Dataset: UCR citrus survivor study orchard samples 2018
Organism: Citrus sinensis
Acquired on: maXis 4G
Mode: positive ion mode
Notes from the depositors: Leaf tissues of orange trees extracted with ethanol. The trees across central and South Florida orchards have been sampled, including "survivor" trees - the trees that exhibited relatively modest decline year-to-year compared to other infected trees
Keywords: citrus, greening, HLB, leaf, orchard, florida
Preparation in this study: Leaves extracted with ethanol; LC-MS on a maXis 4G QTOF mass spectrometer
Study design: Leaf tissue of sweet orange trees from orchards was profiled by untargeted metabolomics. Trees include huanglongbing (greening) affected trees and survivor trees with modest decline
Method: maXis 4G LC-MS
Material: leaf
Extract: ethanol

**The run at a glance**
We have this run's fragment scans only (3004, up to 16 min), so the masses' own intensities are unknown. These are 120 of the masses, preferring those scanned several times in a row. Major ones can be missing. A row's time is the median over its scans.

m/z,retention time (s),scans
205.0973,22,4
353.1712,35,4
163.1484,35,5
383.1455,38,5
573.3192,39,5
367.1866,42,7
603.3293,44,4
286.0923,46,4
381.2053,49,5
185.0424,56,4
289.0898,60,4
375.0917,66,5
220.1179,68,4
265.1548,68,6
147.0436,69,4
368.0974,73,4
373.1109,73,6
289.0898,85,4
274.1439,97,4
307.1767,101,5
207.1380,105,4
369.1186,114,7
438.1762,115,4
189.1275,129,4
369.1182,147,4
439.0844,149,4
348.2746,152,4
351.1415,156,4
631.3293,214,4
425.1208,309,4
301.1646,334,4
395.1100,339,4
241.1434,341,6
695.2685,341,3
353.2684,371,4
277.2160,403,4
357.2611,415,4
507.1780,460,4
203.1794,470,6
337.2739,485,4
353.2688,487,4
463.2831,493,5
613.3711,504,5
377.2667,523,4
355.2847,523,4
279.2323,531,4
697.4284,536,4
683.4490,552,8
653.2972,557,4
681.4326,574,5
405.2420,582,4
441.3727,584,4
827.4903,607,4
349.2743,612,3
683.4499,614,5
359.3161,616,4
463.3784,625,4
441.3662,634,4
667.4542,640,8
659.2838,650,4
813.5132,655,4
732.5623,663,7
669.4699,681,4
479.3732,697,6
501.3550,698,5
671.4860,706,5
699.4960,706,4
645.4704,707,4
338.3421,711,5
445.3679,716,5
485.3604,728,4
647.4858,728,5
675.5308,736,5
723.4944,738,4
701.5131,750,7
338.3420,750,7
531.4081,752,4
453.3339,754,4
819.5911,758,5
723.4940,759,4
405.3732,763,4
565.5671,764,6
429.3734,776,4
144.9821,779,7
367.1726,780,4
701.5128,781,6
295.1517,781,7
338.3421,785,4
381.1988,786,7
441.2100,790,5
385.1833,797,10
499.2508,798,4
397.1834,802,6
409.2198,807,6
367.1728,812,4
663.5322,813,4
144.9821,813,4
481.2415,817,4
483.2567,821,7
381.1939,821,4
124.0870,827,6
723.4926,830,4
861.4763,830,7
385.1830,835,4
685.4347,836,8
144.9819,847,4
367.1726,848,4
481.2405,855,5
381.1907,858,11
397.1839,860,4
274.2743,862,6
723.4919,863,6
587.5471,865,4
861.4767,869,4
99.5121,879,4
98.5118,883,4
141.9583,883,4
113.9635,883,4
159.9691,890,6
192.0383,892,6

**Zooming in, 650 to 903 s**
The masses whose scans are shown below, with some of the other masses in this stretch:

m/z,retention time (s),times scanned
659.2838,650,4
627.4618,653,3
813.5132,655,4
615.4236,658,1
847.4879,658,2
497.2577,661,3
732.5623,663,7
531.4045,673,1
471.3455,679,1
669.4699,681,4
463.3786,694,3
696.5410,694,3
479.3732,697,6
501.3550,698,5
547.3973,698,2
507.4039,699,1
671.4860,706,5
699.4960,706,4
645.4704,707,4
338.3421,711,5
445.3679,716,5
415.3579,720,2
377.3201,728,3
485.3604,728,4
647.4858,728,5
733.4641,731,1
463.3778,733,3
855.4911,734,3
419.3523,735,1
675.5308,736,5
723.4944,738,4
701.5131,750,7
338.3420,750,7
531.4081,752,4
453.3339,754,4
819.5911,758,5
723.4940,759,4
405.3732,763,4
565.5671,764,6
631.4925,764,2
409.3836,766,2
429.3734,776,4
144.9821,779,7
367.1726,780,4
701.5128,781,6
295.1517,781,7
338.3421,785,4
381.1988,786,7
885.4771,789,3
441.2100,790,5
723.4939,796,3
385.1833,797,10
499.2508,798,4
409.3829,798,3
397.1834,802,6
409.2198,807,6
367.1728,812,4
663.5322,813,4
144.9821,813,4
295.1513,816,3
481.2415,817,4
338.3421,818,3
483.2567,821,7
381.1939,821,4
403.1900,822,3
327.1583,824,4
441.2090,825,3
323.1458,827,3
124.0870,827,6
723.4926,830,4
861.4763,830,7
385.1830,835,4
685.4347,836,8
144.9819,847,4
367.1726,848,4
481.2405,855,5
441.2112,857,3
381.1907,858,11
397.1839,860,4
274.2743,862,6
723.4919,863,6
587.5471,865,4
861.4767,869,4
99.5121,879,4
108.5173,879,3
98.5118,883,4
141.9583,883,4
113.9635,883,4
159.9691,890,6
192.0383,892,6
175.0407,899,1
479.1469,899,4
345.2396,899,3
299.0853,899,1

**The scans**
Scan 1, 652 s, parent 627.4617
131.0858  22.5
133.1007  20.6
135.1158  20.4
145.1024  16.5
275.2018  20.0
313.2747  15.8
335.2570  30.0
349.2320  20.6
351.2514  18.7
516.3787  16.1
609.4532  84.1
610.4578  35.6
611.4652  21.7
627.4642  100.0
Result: Ion formula probably C39H63O6+.
Annotated peaks:
- 627.4642: precursor
- 609.4532: C39H61O5+ (H2O lost)
- 516.3787: C32H52O5+•
- 351.2514: C21H35O4+
- 335.2570: C21H35O3+
- 135.1158: C10H15+
- 133.1007: C10H13+
- 131.0858: C10H11+

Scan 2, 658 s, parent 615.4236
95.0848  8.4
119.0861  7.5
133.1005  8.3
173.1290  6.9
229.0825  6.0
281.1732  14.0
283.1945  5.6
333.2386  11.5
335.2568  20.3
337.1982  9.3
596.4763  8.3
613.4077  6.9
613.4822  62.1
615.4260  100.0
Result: Ion formula probably C35H60NaO7+.
Annotated peaks:
- 615.4260: precursor
- 337.1982: C17H30NaO5+
- 335.2568: C21H35O3+
- 333.2386: C19H34NaO3+
- 281.1732: C14H26NaO4+
- 229.0825: C12H14NaO3+
- 133.1005: C10H13+
- 119.0861: C9H11+
- 95.0848: C7H11+

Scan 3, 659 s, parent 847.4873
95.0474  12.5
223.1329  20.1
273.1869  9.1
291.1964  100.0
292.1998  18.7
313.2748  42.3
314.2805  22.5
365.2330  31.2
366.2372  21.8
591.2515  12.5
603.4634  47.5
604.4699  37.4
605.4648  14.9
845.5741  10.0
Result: Formula: undetermined. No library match.

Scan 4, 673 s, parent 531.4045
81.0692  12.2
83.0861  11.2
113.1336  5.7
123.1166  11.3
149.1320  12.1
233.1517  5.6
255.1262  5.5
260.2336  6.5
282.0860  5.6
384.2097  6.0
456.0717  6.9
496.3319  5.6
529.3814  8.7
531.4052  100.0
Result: Ion formula C33H55O5+; adduct and structure open.

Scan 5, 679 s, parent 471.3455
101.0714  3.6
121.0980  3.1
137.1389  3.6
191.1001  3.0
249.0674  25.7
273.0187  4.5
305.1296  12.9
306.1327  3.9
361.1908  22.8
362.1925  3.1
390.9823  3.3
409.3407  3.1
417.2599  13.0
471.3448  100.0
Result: Ion formula probably C30H47O4+. This scan alone may not settle the call.

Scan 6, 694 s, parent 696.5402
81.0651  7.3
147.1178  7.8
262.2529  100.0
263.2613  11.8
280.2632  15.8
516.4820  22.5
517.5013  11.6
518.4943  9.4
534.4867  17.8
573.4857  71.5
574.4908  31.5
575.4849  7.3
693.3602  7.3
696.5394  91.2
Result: Ion C40H74NO8+, likely [M+H]+ of C40H73NO8; structure open. Class: Sphingolipids.
Annotated peaks:
- 696.5394: precursor
- 573.4857: C37H65O4+
- 534.4867: C34H64NO3+
- 518.4943: C34H64NO2+
- 280.2632: C18H34NO+
- 262.2529: C18H32N+

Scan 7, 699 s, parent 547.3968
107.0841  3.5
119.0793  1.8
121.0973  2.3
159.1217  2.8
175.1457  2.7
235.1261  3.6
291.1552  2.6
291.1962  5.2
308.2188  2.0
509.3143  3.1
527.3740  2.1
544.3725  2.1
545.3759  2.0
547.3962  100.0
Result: Fragments with one fitting formula: 121.0973 C4H13N2O2+. Formula: undetermined. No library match.

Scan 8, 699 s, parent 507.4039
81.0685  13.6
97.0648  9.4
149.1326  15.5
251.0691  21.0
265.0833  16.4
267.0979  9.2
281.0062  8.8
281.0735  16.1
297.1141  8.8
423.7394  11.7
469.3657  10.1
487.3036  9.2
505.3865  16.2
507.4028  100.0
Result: Ion formula probably C31H55O5+.

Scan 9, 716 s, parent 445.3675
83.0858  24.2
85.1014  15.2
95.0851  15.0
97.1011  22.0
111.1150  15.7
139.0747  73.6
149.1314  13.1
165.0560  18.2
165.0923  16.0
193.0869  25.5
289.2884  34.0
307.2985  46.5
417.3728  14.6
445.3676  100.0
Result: Ion formula C29H49O3+; adduct and structure open.
Annotated peaks:
- 445.3676: precursor
- 417.3728: C28H49O2+ (CO lost)
- 307.2985: C21H39O+
- 289.2884: C21H37+
- 149.1314: C11H17+
- 139.0747: C8H11O2+
- 97.1011: C7H13+
- 95.0851: C7H11+
- 85.1014: C6H13+
- 83.0858: C6H11+

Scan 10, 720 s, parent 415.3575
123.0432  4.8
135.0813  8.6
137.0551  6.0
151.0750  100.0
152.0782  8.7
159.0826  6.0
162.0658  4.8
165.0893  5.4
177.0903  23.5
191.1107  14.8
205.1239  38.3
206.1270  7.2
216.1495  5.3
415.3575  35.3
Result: Ion formula probably C28H47O2+. This scan alone may not settle the call.
Candidates for C28H46O2 [M+H]+, with the chance of each:
- CC(=CCCC1(C)CCc2cc(O)c(C)c(C)c2O1)CCCC(C)CCCC(C)C, p=10%
- dehydro-gamma-tocopherol, Cc1c(O)cc2c(c1C)OC(C)(CCCC(C)CCCC(C)CCCC(C)C)C=C2, p=8%
- CC(=CCCC1(C)CCc2c(C)c(O)cc(C)c2O1)CCCC(C)CCCC(C)C, p=6%
- CC(=CCCC(C)CCCC1(C)CCc2cc(O)c(C)c(C)c2O1)CCCC(C)C, p=6%
- CC(=CCCC(C)CCCC1(C)CCc2c(C)c(O)cc(C)c2O1)CCCC(C)C, p=5%
- none of these, p=65%
Annotated peaks:
- 415.3575: precursor
- 177.0903: C11H13O2+
- 151.0750: C9H11O2+
- 123.0432: C7H7O2+

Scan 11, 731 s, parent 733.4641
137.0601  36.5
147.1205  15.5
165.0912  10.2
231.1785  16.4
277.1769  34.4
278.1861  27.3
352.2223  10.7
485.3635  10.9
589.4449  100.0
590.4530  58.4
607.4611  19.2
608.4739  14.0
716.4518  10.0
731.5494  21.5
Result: Fragments with one fitting formula: 165.0912 C10H13O2+, 137.0601 C8H9O2+. Formula: undetermined. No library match.

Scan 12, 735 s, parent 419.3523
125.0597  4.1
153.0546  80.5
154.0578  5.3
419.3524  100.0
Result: Ion C27H47O3+, likely [M+H]+ of C27H46O3; structure open.
Candidates for C27H46O3 [M+H]+, with the chance of each:
- CCCCCCCCCCCCCCCCCCCCC1=CC(=O)C=C(OC)C1=O (in silico), p=8%
- COc1c(O)cc(O)cc1CCC(C)CCCC(C)CCCC(C)CCC=C(C)C, p=4%
- none of these, p=88%
Annotated peaks:
- 419.3524: precursor
- 153.0546: C8H9O3+
- 125.0597: C7H9O2+

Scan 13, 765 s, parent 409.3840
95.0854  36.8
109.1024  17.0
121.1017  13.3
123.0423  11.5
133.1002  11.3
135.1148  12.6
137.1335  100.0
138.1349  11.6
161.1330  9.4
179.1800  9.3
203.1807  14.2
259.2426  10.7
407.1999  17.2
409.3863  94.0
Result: Fragments with one fitting formula: 95.0854 C7H11+. Formula: undetermined. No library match.

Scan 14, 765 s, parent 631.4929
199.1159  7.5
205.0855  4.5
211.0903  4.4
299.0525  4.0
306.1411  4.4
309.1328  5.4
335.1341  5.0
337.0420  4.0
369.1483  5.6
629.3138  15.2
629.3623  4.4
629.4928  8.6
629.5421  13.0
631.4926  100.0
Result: Ion formula probably C39H67O6+. This scan alone may not settle the call.

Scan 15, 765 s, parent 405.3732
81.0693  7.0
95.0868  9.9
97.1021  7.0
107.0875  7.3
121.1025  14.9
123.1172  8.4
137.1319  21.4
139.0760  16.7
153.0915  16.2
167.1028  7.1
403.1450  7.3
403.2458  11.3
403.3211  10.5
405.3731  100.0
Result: Ion formula probably C27H49O2+.

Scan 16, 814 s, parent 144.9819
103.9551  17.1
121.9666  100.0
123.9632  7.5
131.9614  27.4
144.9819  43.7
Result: Reads as inorganic or metal-containing ion.

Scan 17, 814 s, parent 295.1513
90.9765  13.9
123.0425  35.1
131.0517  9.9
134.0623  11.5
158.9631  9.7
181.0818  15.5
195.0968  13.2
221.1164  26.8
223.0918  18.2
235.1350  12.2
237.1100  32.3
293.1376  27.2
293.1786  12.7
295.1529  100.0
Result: Ion formula probably C14H24NaO5+. This scan alone may not settle the call.

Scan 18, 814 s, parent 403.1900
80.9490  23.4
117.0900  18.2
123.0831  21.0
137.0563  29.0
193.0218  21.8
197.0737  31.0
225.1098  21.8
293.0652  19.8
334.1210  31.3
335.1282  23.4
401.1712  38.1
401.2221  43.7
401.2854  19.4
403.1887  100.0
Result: Neutral losses: C5H8 to 335.1282. Formula: undetermined. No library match.

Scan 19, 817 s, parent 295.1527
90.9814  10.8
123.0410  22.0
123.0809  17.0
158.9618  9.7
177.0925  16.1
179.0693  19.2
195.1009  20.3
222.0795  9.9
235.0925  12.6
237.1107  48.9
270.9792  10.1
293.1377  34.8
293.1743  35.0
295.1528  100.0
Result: Ion formula probably C14H24NaO5+. This scan alone may not settle the call.

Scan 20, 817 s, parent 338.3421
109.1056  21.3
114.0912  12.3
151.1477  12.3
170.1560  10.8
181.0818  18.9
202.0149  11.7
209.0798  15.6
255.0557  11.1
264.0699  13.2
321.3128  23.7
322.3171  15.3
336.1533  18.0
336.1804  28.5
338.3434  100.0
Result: Fragments with one fitting formula: 151.1477 C11H19+, 114.0912 C6H12NO+. Formula: undetermined. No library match.

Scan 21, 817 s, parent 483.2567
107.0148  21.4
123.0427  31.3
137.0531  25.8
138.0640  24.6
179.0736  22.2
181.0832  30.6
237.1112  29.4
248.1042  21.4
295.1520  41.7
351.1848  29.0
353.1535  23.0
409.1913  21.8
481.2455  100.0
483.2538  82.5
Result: Formula: undetermined. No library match.

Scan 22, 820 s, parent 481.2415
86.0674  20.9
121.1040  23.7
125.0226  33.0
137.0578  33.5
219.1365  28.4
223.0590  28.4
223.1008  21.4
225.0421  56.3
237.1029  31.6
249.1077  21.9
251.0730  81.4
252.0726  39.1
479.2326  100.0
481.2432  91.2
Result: Formula: undetermined. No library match.

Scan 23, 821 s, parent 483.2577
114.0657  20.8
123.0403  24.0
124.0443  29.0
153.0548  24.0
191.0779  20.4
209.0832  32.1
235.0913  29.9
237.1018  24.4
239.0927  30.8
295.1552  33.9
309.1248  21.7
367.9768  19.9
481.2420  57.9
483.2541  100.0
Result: Fragments with one fitting formula: 153.0548 C8H9O3+, 114.0657 C4H8N3O+. Formula: undetermined. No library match.

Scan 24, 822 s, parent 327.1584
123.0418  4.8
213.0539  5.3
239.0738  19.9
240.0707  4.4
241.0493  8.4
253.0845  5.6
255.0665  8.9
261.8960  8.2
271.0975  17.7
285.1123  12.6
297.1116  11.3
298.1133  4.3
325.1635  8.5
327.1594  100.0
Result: Ion formula C20H23O4+; adduct and structure open. This scan alone may not settle the call.

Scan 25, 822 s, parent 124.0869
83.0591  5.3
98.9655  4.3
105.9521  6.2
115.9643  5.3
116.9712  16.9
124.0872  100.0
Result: Ion formula probably C6H10N3+.

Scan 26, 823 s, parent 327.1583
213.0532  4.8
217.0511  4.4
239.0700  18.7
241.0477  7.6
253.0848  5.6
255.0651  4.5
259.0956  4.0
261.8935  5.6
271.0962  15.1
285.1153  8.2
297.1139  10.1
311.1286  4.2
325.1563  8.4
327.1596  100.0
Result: Ion formula C20H23O4+; adduct and structure open. This scan alone may not settle the call.

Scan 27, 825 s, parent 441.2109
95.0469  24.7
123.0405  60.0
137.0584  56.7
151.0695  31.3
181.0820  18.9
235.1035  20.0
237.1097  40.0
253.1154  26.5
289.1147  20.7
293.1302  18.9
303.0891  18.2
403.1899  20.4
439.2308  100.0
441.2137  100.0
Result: Formula: undetermined. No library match.

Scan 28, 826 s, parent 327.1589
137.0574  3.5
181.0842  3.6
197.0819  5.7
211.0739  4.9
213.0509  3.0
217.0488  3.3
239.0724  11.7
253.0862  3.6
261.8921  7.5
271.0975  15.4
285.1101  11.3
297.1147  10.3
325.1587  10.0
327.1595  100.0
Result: Ion C20H23O4+, likely [M+H]+ of C20H22O4; structure open.

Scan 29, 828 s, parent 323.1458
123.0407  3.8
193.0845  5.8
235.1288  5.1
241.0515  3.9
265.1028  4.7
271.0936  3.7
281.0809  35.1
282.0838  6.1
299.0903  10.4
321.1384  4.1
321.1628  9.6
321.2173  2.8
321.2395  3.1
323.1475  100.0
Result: Ion formula probably C15H24NaO6+. The call may need more than this one scan.

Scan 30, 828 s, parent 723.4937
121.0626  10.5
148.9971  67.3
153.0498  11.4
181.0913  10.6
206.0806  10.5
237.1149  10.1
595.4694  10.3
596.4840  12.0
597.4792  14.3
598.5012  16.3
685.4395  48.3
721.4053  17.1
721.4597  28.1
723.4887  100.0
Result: Ion formula probably C39H73NaO8P+. This scan alone may not settle the call.

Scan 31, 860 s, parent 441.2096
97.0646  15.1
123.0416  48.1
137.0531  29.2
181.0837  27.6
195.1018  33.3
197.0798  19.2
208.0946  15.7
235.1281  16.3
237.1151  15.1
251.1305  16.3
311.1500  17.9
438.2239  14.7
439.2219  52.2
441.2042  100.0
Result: Fragments with one fitting formula: 97.0646 C6H9O+. Formula: undetermined. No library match.

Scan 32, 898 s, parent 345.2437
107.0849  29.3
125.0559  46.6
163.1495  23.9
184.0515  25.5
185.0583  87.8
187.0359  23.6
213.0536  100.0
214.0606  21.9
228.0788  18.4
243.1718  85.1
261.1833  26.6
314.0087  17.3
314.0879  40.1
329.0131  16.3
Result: Ion formula probably C22H33O3+. This scan alone may not settle the call. Much of the strong signal is not assigned to this ion.

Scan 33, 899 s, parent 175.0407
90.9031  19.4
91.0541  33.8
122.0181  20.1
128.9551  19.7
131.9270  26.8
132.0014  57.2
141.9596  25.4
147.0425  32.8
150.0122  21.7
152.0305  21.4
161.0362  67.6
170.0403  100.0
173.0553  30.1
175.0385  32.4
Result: Formula: undetermined. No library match.

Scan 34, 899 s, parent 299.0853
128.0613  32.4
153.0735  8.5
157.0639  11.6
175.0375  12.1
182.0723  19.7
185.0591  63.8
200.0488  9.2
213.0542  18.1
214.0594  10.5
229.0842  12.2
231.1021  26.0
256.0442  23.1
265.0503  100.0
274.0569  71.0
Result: Formula: undetermined. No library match.

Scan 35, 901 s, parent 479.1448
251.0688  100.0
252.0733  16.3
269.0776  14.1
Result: Ion formula C28H24NaO6+; adduct and structure open.

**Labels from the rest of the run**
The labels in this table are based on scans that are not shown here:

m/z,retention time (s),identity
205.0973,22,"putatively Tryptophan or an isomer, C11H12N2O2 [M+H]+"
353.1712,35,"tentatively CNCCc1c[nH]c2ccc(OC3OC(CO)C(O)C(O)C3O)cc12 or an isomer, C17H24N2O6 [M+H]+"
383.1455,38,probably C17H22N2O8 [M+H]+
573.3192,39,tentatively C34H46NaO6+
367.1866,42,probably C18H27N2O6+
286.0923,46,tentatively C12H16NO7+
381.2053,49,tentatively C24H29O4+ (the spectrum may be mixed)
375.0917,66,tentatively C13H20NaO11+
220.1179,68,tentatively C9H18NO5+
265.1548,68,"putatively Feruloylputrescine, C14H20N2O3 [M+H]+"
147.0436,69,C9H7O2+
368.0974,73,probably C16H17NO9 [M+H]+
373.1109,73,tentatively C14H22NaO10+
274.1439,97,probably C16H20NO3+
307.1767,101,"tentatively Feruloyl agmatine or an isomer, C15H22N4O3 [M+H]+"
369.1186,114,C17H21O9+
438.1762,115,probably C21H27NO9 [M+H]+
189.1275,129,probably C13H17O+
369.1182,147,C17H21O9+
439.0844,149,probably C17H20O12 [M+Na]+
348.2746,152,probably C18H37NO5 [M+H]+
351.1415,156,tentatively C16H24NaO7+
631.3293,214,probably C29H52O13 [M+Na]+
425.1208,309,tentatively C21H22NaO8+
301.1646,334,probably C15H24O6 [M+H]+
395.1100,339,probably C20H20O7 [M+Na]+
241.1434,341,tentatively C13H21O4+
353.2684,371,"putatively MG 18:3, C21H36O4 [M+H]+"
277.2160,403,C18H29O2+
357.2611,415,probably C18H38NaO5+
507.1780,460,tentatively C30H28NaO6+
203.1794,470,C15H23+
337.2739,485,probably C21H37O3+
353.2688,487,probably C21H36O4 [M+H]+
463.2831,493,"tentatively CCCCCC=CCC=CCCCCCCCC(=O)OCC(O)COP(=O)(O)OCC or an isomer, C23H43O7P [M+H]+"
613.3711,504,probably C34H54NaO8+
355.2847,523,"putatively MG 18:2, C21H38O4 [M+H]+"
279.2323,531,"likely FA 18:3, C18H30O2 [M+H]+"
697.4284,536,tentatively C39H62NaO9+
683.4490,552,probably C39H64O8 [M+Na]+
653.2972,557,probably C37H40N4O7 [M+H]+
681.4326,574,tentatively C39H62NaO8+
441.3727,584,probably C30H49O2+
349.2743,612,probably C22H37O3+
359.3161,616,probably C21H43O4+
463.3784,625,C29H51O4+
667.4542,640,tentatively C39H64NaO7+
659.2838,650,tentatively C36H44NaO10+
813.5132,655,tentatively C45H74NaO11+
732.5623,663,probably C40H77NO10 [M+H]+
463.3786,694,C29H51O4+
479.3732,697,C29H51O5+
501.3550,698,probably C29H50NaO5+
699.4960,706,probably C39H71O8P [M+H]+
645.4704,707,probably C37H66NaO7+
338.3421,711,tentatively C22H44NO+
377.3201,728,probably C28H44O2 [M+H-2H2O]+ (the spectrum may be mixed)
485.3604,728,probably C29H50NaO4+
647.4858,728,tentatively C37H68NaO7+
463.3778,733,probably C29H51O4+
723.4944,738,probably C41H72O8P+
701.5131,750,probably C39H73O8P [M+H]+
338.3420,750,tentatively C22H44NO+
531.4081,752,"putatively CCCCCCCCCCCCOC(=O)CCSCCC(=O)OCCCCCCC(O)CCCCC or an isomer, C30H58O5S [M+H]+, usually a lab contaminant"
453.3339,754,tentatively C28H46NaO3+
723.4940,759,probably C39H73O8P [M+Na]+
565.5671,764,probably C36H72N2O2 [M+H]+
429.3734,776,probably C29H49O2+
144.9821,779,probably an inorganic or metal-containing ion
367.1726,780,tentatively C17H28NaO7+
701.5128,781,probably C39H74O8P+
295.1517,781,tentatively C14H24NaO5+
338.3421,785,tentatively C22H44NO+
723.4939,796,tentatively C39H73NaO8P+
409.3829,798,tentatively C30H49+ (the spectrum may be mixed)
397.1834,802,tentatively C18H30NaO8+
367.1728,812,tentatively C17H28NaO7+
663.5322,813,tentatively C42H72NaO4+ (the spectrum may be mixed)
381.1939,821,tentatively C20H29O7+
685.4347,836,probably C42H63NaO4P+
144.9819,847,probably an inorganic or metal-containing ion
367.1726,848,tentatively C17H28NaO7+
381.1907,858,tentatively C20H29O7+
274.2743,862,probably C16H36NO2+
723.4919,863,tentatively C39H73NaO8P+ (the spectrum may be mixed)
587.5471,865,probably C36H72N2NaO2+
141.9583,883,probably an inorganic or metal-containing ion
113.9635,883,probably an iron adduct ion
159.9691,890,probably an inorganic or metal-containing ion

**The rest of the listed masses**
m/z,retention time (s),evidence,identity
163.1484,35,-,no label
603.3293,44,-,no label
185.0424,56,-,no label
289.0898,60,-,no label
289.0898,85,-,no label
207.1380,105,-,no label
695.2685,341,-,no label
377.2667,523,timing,probably [M+Na]+ of the molecule that gives 355.2847 (putatively MG 18:2)
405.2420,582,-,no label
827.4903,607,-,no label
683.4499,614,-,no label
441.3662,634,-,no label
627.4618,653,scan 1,tentatively C39H63O6+
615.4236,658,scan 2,tentatively C35H60NaO7+
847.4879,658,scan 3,no label
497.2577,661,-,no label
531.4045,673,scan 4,probably C33H55O5+
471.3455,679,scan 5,tentatively C30H47O4+
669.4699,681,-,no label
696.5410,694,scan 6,probably C40H73NO8 [M+H]+
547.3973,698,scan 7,no label
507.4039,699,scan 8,tentatively C31H55O5+
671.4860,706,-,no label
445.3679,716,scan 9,C29H49O3+
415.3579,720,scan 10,tentatively C28H47O2+
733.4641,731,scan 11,no label
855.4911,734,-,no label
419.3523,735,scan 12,probably C27H46O3 [M+H]+
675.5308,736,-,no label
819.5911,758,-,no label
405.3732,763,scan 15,tentatively C27H49O2+
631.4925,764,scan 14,tentatively C39H67O6+
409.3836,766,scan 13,no label
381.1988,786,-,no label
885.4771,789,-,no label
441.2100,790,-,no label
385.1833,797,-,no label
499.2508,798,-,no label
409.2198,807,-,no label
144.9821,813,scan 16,probably an inorganic or metal-containing ion
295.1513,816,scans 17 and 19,tentatively C14H24NaO5+
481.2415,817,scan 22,no label
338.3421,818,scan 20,no label
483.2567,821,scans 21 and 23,no label
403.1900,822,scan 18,no label
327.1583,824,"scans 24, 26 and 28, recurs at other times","probably C20H22O4 [M+H]+ (perhaps background, or a peak's tail)"
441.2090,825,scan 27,no label
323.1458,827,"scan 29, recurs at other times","tentatively C15H24NaO6+ (perhaps background, or a peak's tail)"
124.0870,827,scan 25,tentatively C6H10N3+
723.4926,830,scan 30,tentatively C39H73NaO8P+
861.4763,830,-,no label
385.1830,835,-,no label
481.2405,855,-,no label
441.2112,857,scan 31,no label
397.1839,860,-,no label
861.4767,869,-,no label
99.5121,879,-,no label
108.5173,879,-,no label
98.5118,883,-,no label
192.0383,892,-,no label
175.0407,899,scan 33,no label
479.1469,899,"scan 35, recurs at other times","probably C28H24NaO6+ (perhaps background, or a peak's tail)"
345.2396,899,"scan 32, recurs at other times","tentatively C22H33O3+ (the spectrum may be mixed) (perhaps background, or a peak's tail)"
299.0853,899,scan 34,no label

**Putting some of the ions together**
- At 523 s, 2 masses probably come from one molecule, putatively MG 18:2 (C21H38O4): 355.2847 [M+H]+ and 377.2667 [M+Na]+.